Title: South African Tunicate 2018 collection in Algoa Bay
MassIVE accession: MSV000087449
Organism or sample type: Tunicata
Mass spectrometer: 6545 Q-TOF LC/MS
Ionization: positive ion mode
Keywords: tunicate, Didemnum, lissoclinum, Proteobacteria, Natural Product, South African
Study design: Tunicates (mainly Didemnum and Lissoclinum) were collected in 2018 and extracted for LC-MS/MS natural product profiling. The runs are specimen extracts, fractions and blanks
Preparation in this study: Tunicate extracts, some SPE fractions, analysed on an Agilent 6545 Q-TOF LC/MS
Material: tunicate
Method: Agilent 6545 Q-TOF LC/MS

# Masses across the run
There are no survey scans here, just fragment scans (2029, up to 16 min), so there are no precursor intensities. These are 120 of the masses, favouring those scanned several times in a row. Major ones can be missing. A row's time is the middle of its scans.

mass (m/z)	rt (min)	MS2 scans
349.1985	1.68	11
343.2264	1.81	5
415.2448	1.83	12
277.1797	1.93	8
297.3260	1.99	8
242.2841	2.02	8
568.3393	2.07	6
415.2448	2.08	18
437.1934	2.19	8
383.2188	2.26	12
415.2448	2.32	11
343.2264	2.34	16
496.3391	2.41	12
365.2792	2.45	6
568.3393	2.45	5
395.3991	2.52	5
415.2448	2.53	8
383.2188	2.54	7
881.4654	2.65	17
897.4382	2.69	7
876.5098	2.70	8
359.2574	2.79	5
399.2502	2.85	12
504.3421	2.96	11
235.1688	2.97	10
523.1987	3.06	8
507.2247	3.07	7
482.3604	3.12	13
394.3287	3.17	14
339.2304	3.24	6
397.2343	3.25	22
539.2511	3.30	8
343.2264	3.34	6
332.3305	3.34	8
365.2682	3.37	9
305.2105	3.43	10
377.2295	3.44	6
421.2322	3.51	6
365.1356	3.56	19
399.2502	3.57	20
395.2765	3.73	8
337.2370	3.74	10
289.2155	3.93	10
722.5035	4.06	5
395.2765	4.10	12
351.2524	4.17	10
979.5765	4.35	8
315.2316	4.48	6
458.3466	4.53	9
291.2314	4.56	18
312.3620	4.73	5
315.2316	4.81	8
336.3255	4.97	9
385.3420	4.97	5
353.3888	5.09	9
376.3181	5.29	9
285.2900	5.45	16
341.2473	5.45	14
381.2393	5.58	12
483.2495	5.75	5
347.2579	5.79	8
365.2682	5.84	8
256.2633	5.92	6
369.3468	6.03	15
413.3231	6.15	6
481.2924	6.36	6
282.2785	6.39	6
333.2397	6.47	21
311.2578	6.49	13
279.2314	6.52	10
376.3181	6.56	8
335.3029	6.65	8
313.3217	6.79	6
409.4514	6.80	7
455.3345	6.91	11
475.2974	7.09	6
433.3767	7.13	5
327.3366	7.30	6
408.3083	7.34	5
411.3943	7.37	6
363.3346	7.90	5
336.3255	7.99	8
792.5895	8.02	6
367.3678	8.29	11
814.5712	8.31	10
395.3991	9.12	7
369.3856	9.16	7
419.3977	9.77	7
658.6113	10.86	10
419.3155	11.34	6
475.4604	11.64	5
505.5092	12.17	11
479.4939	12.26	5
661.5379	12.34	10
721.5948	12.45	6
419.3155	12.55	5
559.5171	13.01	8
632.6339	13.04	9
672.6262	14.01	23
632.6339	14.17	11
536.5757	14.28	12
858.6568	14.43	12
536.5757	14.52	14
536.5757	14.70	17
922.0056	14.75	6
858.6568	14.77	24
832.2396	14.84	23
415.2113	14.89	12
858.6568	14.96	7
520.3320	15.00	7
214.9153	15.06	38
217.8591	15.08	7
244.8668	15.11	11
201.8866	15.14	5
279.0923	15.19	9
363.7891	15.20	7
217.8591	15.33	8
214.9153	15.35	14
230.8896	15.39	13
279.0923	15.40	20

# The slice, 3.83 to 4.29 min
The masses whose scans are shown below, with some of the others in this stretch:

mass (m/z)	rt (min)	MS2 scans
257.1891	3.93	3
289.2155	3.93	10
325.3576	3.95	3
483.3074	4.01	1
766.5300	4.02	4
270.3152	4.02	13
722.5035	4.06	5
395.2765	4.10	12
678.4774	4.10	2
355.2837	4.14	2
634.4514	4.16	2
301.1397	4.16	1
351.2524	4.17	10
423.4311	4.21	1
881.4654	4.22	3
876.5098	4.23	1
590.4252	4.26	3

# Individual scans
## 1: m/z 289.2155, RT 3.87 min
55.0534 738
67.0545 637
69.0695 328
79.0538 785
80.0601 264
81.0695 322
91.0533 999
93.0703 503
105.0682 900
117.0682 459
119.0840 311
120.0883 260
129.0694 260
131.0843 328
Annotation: Ion formula C19H29O2+; adduct and structure open.
Peak formulas, by exact mass:
  131.0843 C10H11+ loss of C9H18O2
  129.0694 C10H9+ loss of C9H20O2
  93.0703 C7H9+ loss of C12H20O2
  91.0533 C7H7+ loss of C12H22O2
  81.0695 C6H9+
  79.0538 C6H7+
  69.0695 C5H9+
  67.0545 C5H7+
  55.0534 C4H7+

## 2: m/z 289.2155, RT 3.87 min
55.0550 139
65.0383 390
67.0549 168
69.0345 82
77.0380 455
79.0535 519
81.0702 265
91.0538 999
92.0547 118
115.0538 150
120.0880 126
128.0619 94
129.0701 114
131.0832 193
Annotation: Ion formula C19H29O2+; adduct and structure open.
Peak formulas, by exact mass:
  129.0701 C10H9+ loss of C9H20O2
  115.0538 C9H7+ loss of C10H22O2
  91.0538 C7H7+ loss of C12H22O2
  81.0702 C6H9+
  79.0535 C6H7+
  77.0380 C6H5+
  67.0549 C5H7+
  65.0383 C5H5+
  55.0550 C4H7+

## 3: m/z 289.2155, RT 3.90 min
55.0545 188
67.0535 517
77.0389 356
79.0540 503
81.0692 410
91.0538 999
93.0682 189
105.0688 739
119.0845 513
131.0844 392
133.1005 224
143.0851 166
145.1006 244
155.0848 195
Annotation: Ion formula C19H29O2+; adduct and structure open.
Peak formulas, by exact mass:
  155.0848 C12H11+
  145.1006 C11H13+ loss of C8H16O2
  143.0851 C11H11+ loss of C8H18O2
  133.1005 C10H13+ loss of C9H16O2
  131.0844 C10H11+ loss of C9H18O2
  119.0845 C9H11+ loss of C10H18O2
  105.0688 C8H9+ loss of C11H20O2
  91.0538 C7H7+ loss of C12H22O2
  81.0692 C6H9+
  79.0540 C6H7+
  77.0389 C6H5+
  67.0535 C5H7+
  55.0545 C4H7+

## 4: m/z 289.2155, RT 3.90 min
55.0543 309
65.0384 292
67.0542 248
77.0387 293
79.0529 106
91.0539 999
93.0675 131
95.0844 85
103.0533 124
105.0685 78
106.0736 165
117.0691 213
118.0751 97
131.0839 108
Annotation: Ion formula C19H29O2+; adduct and structure open.
Peak formulas, by exact mass:
  117.0691 C9H9+ loss of C10H20O2
  103.0533 C8H7+ loss of C11H22O2
  95.0844 C7H11+ loss of C12H18O2
  91.0539 C7H7+ loss of C12H22O2
  77.0387 C6H5+
  67.0542 C5H7+
  65.0384 C5H5+
  55.0543 C4H7+

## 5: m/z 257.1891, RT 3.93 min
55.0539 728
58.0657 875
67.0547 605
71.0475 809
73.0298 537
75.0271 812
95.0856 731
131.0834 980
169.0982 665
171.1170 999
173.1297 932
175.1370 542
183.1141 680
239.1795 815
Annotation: [M+H-H2O]+ of C18H26O2; best candidate, uncertain: Nandrolone, CC12CCC3C4CCC(=O)C=C4CCC3C1CCC2O. Much of the strong signal is not assigned to this ion.

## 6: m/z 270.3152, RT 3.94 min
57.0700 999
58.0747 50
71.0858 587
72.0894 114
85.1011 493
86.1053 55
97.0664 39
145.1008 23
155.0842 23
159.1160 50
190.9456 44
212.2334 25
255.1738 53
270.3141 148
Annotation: Ion formula C18H40N+; adduct and structure open. Class: Organonitrogen compounds.
Peak formulas, by exact mass:
  270.3141 C18H40N+ (precursor)
  85.1011 C6H13+ loss of C12H27N
  71.0858 C5H11+ loss of C13H29N
  57.0700 C4H9+

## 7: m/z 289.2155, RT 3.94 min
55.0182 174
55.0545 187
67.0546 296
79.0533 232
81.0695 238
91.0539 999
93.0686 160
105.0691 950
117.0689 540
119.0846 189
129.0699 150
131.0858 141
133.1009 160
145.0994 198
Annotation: Ion formula C19H29O2+; adduct and structure open.
Peak formulas, by exact mass:
  133.1009 C10H13+ loss of C9H16O2
  131.0858 C10H11+ loss of C9H18O2
  129.0699 C10H9+ loss of C9H20O2
  119.0846 C9H11+ loss of C10H18O2
  117.0689 C9H9+ loss of C10H20O2
  105.0691 C8H9+ loss of C11H20O2
  93.0686 C7H9+ loss of C12H20O2
  91.0539 C7H7+ loss of C12H22O2
  81.0695 C6H9+
  79.0533 C6H7+
  67.0546 C5H7+
  55.0545 C4H7+
  55.0182 C3H3O+

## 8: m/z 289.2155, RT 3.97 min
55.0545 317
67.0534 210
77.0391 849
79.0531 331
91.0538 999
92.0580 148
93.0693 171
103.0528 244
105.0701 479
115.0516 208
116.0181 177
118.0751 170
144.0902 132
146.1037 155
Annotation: Ion formula C19H29O2+; adduct and structure open.
Peak formulas, by exact mass:
  105.0701 C8H9+ loss of C11H20O2
  93.0693 C7H9+ loss of C12H20O2
  91.0538 C7H7+ loss of C12H22O2
  79.0531 C6H7+
  77.0391 C6H5+
  67.0534 C5H7+
  55.0545 C4H7+

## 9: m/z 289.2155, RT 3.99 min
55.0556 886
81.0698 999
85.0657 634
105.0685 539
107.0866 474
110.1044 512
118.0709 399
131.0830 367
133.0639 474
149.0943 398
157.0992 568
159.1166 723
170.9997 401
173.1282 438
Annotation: Ion formula C19H29O2+; adduct and structure open.

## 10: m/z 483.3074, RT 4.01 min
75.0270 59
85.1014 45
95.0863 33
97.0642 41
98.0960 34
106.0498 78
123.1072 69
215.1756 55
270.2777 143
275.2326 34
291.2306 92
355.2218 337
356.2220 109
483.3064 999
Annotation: Low-mass fragments fit 106.0498 C3H8NO3+, 98.0960 C6H12N+, 85.1014 C6H13+. Tentative formulas, best first: C25H43N2O7+, score 0.09. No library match.

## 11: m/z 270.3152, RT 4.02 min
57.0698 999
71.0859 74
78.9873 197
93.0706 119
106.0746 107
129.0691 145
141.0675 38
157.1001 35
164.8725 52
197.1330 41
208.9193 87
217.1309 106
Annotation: Ion formula C18H40N+; adduct and structure open. Class: Organonitrogen compounds.
Peak formulas, by exact mass:
  71.0859 C5H11+ loss of C13H29N
  57.0698 C4H9+

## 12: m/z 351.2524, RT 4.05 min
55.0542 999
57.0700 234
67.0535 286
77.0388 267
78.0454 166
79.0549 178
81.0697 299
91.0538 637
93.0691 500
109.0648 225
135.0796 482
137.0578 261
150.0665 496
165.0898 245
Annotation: C21H35O4+; most likely C21H34O4 as [M+H]+. No structure assigned.
Peak formulas, by exact mass:
  165.0898 C10H13O2+ loss of C11H22O2
  150.0665 C9H10O2+•
  135.0796 C9H11O+
  109.0648 C7H9O+
  93.0691 C7H9+
  91.0538 C7H7+
  81.0697 C6H9+
  79.0549 C6H7+
  78.0454 C6H6+•
  77.0388 C6H5+
  67.0535 C5H7+
  57.0700 C4H9+
  55.0542 C4H7+

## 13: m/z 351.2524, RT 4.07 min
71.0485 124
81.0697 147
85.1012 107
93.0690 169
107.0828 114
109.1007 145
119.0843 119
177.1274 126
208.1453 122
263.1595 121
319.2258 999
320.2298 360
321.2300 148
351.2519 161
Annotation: Tentative composition C21H35O4+.
Peak formulas, by exact mass:
  351.2519 C21H35O4+ (precursor)
  319.2258 C20H31O3+ loss of CH4O
  208.1453 C13H20O2+•
  177.1274 C12H17O+ loss of C9H18O3
  119.0843 C9H11+
  109.1007 C8H13+
  93.0690 C7H9+
  85.1012 C6H13+
  81.0697 C6H9+
  71.0485 C4H7O+
Candidates for C21H34O4 [M+H]+, with the chance of each:
  COC1CCC2(C)C(CCC3C4CCC(OC(C)=O)C4(C)CCC32)O1 (20%)
  COC1(OC)CCC2(C)C(CCC3C2CCC2(C)C(=O)CCC32O)C1 (12%)
  none of these (68%)

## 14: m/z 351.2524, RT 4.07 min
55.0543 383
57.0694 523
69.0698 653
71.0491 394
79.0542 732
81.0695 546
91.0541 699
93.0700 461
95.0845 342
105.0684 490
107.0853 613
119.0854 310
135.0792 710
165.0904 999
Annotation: C21H35O4+; most likely C21H34O4 as [M+H]+. No structure assigned.
Peak formulas, by exact mass:
  165.0904 C10H13O2+ loss of C11H22O2
  135.0792 C9H11O+
  119.0854 C9H11+
  107.0853 C8H11+
  95.0845 C7H11+
  93.0700 C7H9+
  91.0541 C7H7+
  81.0695 C6H9+
  79.0542 C6H7+
  71.0491 C4H7O+
  69.0698 C5H9+
  57.0694 C4H9+
  55.0543 C4H7+
Candidates for C21H34O4 [M+H]+, with the chance of each:
  10-Gingerol, CCCCCCCCCC(O)CC(=O)CCc1ccc(O)c(OC)c1 (12%)
  none of these (88%)

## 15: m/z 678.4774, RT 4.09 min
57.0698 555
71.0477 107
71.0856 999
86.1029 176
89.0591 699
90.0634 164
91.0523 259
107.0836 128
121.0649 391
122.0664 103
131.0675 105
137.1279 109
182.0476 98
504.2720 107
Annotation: Tentative composition C35H68NO11+.
Peak formulas, by exact mass:
  121.0649 C8H9O+
  89.0591 C4H9O2+
  71.0856 C5H11+
  57.0698 C4H9+
Candidates for C35H64O11 [M+NH4]+, with the chance of each:
  CCCCCCCCCc1ccc(OCCOCCOCCOCCOCCOCCOCCOCCOCCOCCO)cc1 (18%)
  CCCCCCCCCc1ccccc1OCCOCCOCCOCCOCCOCCOCCOCCOCCOCCO (9%)
  CC(C)CCCCCCc1ccccc1OCCOCCOCCOCCOCCOCCOCCOCCOCCOCCO (4%)
  none of these (69%)

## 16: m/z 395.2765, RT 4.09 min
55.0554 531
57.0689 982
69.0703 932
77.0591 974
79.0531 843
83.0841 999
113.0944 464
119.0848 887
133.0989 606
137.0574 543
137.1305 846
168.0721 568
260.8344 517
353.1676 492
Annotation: Low-mass fragments fit 119.0848 C9H11+, 79.0531 C6H7+, 77.0591 C3H9O2+, 69.0703 C5H9+, 57.0689 C4H9+. Formula: undetermined. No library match.

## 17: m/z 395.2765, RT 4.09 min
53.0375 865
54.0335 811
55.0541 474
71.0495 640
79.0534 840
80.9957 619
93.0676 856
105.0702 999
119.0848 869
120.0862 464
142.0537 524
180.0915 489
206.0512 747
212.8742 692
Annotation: Low-mass fragments fit 119.0848 C9H11+, 105.0702 C8H9+, 79.0534 C6H7+, 71.0495 C4H7O+, 55.0541 C4H7+, 54.0335 C3H4N+, 53.0375 C4H5+. Formula: undetermined. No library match.

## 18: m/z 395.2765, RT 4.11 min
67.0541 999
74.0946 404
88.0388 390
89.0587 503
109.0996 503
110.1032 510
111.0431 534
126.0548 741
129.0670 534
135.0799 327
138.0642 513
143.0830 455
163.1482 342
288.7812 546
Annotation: Low-mass fragments fit 163.1482 C12H19+, 126.0548 C6H8NO2+, 89.0587 C4H9O2+, 88.0388 C3H6NO2+, 67.0541 C5H7+. Formula: undetermined. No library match.

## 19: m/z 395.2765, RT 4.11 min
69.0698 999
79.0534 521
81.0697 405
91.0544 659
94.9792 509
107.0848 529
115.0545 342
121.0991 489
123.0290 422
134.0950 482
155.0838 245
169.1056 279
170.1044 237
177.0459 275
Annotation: Low-mass fragments fit 134.0950 C9H12N+, 115.0545 C9H7+, 107.0848 C8H11+, 91.0544 C7H7+, 81.0697 C6H9+, 79.0534 C6H7+, 69.0698 C5H9+. Formula: undetermined. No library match.

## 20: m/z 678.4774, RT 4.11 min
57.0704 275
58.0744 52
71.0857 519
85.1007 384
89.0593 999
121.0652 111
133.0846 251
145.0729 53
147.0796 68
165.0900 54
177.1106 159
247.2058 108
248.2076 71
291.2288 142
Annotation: C35H68NO11+; most likely C35H64O11 as [M+NH4]+. No structure assigned. Class: Phenol ethers.
Peak formulas, by exact mass:
  247.2058 C17H27O+
  177.1106 C8H17O4+
  165.0900 C10H13O2+
  147.0796 C10H11O+
  133.0846 C6H13O3+
  121.0652 C8H9O+
  89.0593 C4H9O2+
  85.1007 C6H13+
  71.0857 C5H11+
  57.0704 C4H9+
Candidates for C35H64O11 [M+NH4]+, with the chance of each:
  CCCCCCCCCc1ccc(OCCOCCOCCOCCOCCOCCOCCOCCOCCOCCO)cc1 (29%)
  CCCCCCC(C)(C)c1ccc(OCCOCCOCCOCCOCCOCCOCCOCCOCCOCCO)cc1 (14%)
  CC(C)C(C)CC(C)(C)c1ccc(OCCOCCOCCOCCOCCOCCOCCOCCOCCOCCO)cc1 (6%)
  CC(C)CCCCCCc1ccc(OCCOCCOCCOCCOCCOCCOCCOCCOCCOCCO)cc1 (3%)
  none of these (48%)

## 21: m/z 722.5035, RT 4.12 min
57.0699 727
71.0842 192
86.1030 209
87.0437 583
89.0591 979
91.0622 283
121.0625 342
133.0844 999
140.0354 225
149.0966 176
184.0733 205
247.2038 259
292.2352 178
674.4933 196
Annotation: C37H72NO12+; most likely C37H68O12 as [M+NH4]+. No structure assigned.

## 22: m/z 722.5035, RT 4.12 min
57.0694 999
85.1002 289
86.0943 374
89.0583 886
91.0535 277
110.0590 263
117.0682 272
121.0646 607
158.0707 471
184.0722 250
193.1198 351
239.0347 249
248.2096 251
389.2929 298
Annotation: Ion formula C37H72NO12+; adduct and structure open. This scan alone may not settle the call.

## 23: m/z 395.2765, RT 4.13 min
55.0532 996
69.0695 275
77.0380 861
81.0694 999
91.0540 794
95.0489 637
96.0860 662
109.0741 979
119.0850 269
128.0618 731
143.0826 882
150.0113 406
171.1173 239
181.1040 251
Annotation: Low-mass fragments fit 119.0850 C9H11+, 95.0489 C6H7O+, 91.0540 C7H7+, 81.0694 C6H9+, 77.0380 C6H5+, 69.0695 C5H9+, 55.0532 C4H7+. Formula: undetermined. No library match.

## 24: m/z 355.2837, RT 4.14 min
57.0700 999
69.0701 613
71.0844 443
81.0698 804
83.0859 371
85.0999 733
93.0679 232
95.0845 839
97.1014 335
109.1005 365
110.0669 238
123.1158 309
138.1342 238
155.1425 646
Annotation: Ion formula C21H39O4+; adduct and structure open.
Peak formulas, by exact mass:
  155.1425 C10H19O+
  123.1158 C9H15+
  109.1005 C8H13+
  97.1014 C7H13+
  95.0845 C7H11+
  85.0999 C6H13+
  83.0859 C6H11+
  81.0698 C6H9+
  71.0844 C5H11+
  69.0701 C5H9+
  57.0700 C4H9+

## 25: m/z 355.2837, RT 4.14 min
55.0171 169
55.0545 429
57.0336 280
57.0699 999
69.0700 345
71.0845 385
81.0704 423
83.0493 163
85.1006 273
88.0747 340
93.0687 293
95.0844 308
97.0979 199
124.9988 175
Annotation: Ion formula C21H39O4+; adduct and structure open.
Peak formulas, by exact mass:
  95.0844 C7H11+
  93.0687 C7H9+
  85.1006 C6H13+
  83.0493 C5H7O+
  81.0704 C6H9+
  71.0845 C5H11+
  69.0700 C5H9+
  57.0699 C4H9+
  57.0336 C3H5O+
  55.0545 C4H7+
  55.0171 C3H3O+

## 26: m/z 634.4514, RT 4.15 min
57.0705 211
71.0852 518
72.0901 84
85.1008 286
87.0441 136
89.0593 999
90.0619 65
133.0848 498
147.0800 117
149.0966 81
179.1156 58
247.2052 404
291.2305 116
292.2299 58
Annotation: C33H60O10, [M+NH4]+: Nonoxynol-9 or an isomer (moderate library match). CCCCCCCCCc1ccc(OCCOCCOCCOCCOCCOCCOCCOCCOCCO)cc1. Compound class: Phenol ethers.
Peak formulas, by exact mass:
  291.2305 C19H31O2+
  247.2052 C17H27O+
  147.0800 C10H11O+
  133.0848 C6H13O3+
  89.0593 C4H9O2+
  87.0441 C4H7O2+
  85.1008 C6H13+
  71.0852 C5H11+
  57.0705 C4H9+

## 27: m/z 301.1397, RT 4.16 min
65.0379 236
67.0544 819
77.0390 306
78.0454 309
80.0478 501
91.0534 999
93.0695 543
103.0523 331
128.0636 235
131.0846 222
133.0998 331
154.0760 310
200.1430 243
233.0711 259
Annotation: Tentative composition C16H22NaO4+. This scan alone may not settle the call.
Peak formulas, by exact mass:
  133.0998 C10H13+ loss of C6H9NaO4
  131.0846 C10H11+ loss of C6H11NaO4
  93.0695 C7H9+
  91.0534 C7H7+
  78.0454 C6H6+•
  77.0390 C6H5+
  67.0544 C5H7+
  65.0379 C5H5+

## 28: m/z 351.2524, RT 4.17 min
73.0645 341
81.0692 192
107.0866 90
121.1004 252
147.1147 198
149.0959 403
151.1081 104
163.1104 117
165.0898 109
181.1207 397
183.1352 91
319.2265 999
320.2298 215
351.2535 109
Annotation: Ion formula C21H35O4+; adduct and structure open.
Peak formulas, by exact mass:
  351.2535 C21H35O4+ (precursor)
  319.2265 C20H31O3+ loss of CH4O
  181.1207 C11H17O2+ loss of C10H18O2
  165.0898 C10H13O2+ loss of C11H22O2
  163.1104 C11H15O+ loss of C10H20O3
  149.0959 C10H13O+
  121.1004 C9H13+
  81.0692 C6H9+
  73.0645 C4H9O+

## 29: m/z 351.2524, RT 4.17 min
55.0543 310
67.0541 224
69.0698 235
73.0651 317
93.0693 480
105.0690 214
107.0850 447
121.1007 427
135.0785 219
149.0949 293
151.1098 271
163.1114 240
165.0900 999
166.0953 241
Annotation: C21H35O4+; most likely C21H34O4 as [M+H]+. No structure assigned.
Peak formulas, by exact mass:
  165.0900 C10H13O2+ loss of C11H22O2
  163.1114 C11H15O+ loss of C10H20O3
  149.0949 C10H13O+
  121.1007 C9H13+
  107.0850 C8H11+
  105.0690 C8H9+
  93.0693 C7H9+
  73.0651 C4H9O+
  69.0698 C5H9+
  67.0541 C5H7+
  55.0543 C4H7+

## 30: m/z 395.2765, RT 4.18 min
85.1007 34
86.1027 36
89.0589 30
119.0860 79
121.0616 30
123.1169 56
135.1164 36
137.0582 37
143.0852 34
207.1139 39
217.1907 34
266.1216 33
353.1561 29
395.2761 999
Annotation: Low-mass fragments fit 143.0852 C11H11+, 135.1164 C10H15+, 123.1169 C9H15+, 119.0860 C9H11+, 89.0589 C4H9O2+, 85.1007 C6H13+. Formula: undetermined. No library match.

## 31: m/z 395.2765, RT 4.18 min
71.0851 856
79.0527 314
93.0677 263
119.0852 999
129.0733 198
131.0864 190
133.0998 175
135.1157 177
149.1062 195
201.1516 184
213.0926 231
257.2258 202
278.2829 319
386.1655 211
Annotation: Low-mass fragments fit 149.1062 C9H13N2+, 135.1157 C10H15+, 133.0998 C10H13+, 119.0852 C9H11+, 71.0851 C5H11+. Formula: undetermined. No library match.

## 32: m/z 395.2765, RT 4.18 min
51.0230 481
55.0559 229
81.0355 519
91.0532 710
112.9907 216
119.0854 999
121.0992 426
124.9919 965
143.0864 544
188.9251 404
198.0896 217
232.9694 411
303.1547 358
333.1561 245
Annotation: Low-mass fragments fit 119.0854 C9H11+, 91.0532 C7H7+, 51.0230 C4H3+. Formula: undetermined. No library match.

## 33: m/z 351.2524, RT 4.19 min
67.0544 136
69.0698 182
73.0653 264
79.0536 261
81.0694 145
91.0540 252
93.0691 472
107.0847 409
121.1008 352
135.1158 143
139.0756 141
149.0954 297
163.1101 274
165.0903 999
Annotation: C21H35O4+; most likely C21H34O4 as [M+H]+. No structure assigned.
Peak formulas, by exact mass:
  165.0903 C10H13O2+ loss of C11H22O2
  149.0954 C10H13O+
  139.0756 C8H11O2+
  135.1158 C10H15+
  121.1008 C9H13+
  107.0847 C8H11+
  93.0691 C7H9+
  91.0540 C7H7+
  81.0694 C6H9+
  79.0536 C6H7+
  73.0653 C4H9O+
  69.0698 C5H9+
  67.0544 C5H7+

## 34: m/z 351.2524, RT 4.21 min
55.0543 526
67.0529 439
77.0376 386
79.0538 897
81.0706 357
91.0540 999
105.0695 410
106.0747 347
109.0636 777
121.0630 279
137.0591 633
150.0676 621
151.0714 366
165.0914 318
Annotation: Ion formula C21H35O4+; adduct and structure open.
Peak formulas, by exact mass:
  150.0676 C9H10O2+•
  137.0591 C8H9O2+
  109.0636 C7H9O+
  105.0695 C8H9+
  91.0540 C7H7+
  81.0706 C6H9+
  79.0538 C6H7+
  77.0376 C6H5+
  55.0543 C4H7+

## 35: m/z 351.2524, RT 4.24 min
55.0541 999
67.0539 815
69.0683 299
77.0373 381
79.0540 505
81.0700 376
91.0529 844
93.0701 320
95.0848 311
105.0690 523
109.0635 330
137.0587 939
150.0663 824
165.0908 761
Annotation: Ion formula C21H35O4+; adduct and structure open.
Peak formulas, by exact mass:
  165.0908 C10H13O2+ loss of C11H22O2
  150.0663 C9H10O2+•
  137.0587 C8H9O2+
  109.0635 C7H9O+
  105.0690 C8H9+
  95.0848 C7H11+
  93.0701 C7H9+
  91.0529 C7H7+
  81.0700 C6H9+
  79.0540 C6H7+
  77.0373 C6H5+
  67.0539 C5H7+
  55.0541 C4H7+

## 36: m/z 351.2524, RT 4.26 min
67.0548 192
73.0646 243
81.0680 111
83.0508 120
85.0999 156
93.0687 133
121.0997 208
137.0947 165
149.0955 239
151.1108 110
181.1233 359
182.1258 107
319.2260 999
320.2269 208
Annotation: Tentative composition C21H35O4+.
Peak formulas, by exact mass:
  319.2260 C20H31O3+ loss of CH4O
  151.1108 C10H15O+
  149.0955 C10H13O+
  137.0947 C9H13O+
  93.0687 C7H9+
  85.0999 C6H13+
  73.0646 C4H9O+
  67.0548 C5H7+
Candidates for C21H34O4 [M+H]+, with the chance of each:
  COC1CCC2(C)C(CCC3C4CCC(OC(C)=O)C4(C)CCC32)O1 (10%)
  none of these (90%)

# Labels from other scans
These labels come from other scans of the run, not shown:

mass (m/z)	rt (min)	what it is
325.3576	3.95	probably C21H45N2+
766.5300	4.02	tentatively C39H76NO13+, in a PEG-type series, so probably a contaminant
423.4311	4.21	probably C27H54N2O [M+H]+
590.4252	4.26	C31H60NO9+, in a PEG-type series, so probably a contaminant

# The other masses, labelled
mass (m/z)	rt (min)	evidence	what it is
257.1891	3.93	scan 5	tentatively Nandrolone, C18H26O2 [M+H-H2O]+ (the spectrum may be mixed)
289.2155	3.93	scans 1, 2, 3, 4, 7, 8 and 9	C19H29O2+
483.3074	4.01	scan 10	unknown
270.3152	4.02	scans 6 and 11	C18H40N+
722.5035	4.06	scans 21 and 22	probably C37H68O12 [M+NH4]+, in a PEG-type series, so probably a contaminant
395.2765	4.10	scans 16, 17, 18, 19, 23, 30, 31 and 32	unknown
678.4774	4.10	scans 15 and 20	probably C35H64O11 [M+NH4]+, in a PEG-type series, so probably a contaminant
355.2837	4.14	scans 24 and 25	C21H39O4+
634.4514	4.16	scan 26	tentatively Nonoxynol-9 or an isomer, C33H60O10 [M+NH4]+, usually a lab contaminant
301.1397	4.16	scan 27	tentatively C16H22NaO4+
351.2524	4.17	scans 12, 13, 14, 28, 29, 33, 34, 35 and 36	probably C21H34O4 [M+H]+
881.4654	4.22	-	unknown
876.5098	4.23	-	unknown